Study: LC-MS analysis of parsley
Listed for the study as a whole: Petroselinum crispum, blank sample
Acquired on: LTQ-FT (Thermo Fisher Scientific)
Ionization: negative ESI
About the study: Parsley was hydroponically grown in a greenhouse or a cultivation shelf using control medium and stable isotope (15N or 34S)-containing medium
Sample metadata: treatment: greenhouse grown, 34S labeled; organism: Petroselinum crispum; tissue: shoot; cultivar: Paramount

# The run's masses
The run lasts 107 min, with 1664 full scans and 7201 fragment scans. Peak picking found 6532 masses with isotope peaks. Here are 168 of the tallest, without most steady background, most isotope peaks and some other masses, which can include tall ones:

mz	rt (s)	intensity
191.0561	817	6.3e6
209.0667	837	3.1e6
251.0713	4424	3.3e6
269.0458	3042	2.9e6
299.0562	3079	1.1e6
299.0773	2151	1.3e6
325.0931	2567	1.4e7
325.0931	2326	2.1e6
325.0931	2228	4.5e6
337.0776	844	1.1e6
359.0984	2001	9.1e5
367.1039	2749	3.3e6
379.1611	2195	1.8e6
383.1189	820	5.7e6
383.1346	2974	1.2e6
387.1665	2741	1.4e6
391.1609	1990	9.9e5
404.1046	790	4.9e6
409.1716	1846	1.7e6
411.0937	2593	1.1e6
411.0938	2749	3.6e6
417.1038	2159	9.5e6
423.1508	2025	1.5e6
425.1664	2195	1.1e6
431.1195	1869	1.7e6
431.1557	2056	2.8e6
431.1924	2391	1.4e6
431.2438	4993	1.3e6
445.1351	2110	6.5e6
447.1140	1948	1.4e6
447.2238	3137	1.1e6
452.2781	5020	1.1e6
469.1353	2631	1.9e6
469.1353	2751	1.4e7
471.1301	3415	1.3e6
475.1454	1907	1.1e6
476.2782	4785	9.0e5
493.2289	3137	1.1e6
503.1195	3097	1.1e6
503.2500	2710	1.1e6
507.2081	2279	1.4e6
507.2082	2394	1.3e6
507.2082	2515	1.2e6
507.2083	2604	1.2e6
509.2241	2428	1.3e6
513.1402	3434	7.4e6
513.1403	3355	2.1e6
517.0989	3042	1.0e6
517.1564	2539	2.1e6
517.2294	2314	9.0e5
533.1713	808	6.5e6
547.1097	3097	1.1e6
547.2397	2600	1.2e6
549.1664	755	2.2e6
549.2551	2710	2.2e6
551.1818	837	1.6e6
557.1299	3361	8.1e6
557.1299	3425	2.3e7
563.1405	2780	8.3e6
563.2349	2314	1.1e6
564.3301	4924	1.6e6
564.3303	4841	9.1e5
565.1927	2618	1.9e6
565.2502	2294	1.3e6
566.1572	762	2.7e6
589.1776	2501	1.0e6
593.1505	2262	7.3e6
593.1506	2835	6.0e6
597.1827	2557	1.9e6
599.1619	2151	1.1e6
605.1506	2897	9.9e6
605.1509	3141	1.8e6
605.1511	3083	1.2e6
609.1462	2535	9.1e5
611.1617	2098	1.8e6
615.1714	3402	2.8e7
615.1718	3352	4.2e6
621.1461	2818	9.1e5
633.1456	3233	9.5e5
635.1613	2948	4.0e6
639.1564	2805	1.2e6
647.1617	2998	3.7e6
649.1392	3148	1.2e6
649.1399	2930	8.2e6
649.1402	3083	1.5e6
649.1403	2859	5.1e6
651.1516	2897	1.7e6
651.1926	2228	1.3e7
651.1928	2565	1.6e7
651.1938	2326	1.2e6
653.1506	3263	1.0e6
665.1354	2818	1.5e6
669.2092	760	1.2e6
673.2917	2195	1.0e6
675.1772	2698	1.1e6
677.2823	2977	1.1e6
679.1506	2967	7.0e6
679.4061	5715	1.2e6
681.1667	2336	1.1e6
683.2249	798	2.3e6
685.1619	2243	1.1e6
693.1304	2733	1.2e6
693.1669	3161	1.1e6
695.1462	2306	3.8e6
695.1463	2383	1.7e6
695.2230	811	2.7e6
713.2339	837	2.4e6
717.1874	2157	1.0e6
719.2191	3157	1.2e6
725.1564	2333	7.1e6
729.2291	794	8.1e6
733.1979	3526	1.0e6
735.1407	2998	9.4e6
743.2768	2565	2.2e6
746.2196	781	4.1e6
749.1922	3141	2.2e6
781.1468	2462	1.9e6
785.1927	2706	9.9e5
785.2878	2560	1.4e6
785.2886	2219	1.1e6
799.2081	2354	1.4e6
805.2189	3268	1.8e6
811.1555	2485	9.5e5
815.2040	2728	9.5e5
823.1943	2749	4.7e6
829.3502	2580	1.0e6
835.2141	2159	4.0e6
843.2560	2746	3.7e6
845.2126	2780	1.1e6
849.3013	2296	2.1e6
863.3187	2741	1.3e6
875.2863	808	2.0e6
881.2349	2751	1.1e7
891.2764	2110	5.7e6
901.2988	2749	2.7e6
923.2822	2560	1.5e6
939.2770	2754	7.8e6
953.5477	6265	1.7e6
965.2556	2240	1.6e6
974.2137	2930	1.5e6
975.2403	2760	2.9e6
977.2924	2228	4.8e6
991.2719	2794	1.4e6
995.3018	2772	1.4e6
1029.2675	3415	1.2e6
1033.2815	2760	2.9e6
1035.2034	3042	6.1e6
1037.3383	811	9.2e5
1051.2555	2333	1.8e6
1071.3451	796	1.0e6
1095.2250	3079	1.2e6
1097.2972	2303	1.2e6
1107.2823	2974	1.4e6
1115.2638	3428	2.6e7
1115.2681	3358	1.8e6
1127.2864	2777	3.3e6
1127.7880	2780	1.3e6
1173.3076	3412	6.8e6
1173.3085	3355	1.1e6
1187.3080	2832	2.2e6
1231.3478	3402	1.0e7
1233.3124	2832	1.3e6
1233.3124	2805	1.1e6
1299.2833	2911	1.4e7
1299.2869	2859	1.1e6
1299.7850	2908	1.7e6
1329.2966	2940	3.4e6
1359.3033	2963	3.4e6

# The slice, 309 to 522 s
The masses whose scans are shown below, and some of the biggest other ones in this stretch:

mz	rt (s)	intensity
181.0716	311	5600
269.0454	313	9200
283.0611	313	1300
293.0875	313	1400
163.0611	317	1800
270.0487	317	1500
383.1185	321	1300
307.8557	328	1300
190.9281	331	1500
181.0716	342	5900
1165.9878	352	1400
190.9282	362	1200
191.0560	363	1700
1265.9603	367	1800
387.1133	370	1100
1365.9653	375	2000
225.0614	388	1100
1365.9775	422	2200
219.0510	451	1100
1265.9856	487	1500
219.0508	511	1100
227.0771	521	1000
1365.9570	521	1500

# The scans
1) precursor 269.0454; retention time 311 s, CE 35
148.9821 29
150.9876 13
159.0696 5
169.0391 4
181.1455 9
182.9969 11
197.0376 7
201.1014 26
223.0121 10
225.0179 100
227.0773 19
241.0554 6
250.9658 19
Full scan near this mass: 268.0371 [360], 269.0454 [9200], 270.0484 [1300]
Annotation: Ion formula probably C15H9O5-. A better scan would help confirm this.

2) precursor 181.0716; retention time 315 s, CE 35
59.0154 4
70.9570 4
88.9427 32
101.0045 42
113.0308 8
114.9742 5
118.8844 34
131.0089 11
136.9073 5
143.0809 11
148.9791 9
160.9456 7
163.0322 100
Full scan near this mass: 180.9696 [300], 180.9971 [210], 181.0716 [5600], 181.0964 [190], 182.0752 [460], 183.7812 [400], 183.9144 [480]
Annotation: Ion formula probably C6H13O6-. Some main peaks are unassigned, so the spectrum may be mixed.

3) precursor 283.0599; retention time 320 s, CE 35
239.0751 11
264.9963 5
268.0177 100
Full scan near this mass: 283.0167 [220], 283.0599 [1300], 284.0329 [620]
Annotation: Ion formula probably C16H11O5-. A better scan would help confirm this. Some main peaks are unassigned, so the spectrum may be mixed.

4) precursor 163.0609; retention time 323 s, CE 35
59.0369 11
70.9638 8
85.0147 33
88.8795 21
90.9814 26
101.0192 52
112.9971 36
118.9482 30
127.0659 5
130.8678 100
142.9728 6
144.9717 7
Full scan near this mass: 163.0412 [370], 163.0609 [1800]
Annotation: Ion formula probably C6H11O5-. Some main peaks are unassigned, so the spectrum may be mixed.

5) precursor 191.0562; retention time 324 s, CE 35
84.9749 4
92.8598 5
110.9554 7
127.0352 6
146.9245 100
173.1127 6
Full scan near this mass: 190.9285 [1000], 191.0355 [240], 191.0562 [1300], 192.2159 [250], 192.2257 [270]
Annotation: Ion formula probably C7H11O6-. A better scan would help confirm this. Some main peaks are unassigned, so the spectrum may be mixed.

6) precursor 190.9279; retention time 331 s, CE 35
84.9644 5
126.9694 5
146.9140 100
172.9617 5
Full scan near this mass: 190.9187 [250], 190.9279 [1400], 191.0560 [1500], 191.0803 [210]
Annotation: Likely inorganic or metal-containing ion. The spectrum may be mixed.

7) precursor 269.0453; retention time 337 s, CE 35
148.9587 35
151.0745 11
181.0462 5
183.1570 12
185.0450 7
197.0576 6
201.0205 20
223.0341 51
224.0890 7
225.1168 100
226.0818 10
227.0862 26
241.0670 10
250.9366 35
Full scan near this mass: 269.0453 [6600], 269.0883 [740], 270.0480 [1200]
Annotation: Ion formula probably C15H9O5-. A better scan would help confirm this. Some main peaks are unassigned, so the spectrum may be mixed.

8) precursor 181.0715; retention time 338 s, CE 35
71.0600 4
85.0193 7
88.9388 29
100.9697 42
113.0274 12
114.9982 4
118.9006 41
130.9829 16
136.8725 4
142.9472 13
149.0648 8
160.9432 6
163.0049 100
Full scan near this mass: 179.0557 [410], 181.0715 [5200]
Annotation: Ion formula probably C6H13O6-. A better scan would help confirm this. Some main peaks are unassigned, so the spectrum may be mixed.

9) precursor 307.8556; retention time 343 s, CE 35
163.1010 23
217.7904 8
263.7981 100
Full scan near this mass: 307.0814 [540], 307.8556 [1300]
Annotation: Likely inorganic or metal-containing ion. A better scan would help confirm this.

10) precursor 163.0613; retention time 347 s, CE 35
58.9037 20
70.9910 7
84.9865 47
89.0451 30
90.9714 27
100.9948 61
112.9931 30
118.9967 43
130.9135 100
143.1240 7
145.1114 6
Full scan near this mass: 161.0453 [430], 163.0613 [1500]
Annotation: Ion formula probably C6H11O5-. A better scan would help confirm this. Some main peaks are unassigned, so the spectrum may be mixed.

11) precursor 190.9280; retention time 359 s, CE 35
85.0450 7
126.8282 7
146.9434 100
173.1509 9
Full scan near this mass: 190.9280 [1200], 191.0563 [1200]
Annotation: Likely inorganic or metal-containing ion. The spectrum may be mixed.

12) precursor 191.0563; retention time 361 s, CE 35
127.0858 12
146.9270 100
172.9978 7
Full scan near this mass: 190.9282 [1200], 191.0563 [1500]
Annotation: Ion formula probably C7H11O6-. A better scan would help confirm this. Some main peaks are unassigned, so the spectrum may be mixed.

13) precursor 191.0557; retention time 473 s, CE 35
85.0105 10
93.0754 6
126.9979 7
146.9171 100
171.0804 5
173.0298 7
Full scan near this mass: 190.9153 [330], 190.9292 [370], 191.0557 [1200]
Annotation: Ion formula probably C7H11O6-. A better scan would help confirm this. Some main peaks are unassigned, so the spectrum may be mixed.

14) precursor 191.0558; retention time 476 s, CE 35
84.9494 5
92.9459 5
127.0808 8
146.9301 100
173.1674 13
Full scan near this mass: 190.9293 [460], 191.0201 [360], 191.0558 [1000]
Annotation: Ion formula probably C7H11O6-. Some main peaks are unassigned, so the spectrum may be mixed.

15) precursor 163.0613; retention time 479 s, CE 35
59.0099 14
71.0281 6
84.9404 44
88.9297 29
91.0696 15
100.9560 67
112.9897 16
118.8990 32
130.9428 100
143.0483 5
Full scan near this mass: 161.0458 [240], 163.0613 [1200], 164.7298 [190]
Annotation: Ion formula probably C6H11O5-. Some main peaks are unassigned, so the spectrum may be mixed.

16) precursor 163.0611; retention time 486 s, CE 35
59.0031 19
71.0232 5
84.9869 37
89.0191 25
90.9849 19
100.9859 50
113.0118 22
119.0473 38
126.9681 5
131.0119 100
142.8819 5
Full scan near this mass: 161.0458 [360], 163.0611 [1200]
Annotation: Ion formula probably C6H11O5-. Some main peaks are unassigned, so the spectrum may be mixed.

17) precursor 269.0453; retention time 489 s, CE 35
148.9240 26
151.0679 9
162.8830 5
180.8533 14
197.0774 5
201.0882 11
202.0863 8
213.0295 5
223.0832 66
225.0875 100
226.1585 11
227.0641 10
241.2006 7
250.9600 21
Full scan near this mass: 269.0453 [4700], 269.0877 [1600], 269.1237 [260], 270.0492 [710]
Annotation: Ion formula probably C15H9O5-. Some main peaks are unassigned, so the spectrum may be mixed.

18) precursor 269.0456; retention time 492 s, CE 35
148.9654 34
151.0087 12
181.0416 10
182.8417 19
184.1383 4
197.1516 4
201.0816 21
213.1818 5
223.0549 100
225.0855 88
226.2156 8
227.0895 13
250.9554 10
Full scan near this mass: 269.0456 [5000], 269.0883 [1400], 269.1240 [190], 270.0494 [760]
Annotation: Ion formula probably C15H9O5-. A better scan would help confirm this. Some main peaks are unassigned, so the spectrum may be mixed.

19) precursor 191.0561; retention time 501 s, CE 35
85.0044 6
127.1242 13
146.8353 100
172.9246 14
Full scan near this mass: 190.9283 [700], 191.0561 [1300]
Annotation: Ion formula probably C7H11O6-. Some main peaks are unassigned, so the spectrum may be mixed.

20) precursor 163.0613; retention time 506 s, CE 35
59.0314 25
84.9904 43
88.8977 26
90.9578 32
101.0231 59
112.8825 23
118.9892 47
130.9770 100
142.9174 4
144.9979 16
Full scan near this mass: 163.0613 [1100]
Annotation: Ion formula probably C6H11O5-. Some main peaks are unassigned, so the spectrum may be mixed.

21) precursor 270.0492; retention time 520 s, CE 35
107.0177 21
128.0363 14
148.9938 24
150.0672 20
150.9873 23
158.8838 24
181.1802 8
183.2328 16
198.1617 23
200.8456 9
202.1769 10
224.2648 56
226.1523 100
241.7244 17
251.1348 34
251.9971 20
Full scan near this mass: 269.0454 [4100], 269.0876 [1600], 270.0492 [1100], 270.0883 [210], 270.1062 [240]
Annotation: Ion formula probably C15H9O5-. What was isolated is the M+1 isotope of that ion.

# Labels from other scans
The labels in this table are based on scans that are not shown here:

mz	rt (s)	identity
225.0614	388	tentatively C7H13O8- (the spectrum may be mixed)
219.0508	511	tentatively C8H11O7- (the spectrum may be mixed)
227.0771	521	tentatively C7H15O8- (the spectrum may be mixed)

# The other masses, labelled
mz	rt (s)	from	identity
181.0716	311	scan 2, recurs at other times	tentatively C6H13O6- (the spectrum may be mixed) (perhaps background, or a peak's tail)
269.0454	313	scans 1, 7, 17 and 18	tentatively C15H9O5-
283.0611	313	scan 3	tentatively C16H11O5- (the spectrum may be mixed)
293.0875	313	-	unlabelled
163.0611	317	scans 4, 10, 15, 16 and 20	tentatively C6H11O5- (the spectrum may be mixed)
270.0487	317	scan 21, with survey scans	probably an isotope peak of 269.0454
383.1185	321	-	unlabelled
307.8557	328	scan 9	probably an inorganic or metal-containing ion
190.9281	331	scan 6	probably an inorganic or metal-containing ion
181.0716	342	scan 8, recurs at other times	tentatively C6H13O6- (the spectrum may be mixed) (perhaps background, or a peak's tail)
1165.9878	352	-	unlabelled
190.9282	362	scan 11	probably an inorganic or metal-containing ion
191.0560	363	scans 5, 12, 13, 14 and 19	tentatively C7H11O6- (the spectrum may be mixed)
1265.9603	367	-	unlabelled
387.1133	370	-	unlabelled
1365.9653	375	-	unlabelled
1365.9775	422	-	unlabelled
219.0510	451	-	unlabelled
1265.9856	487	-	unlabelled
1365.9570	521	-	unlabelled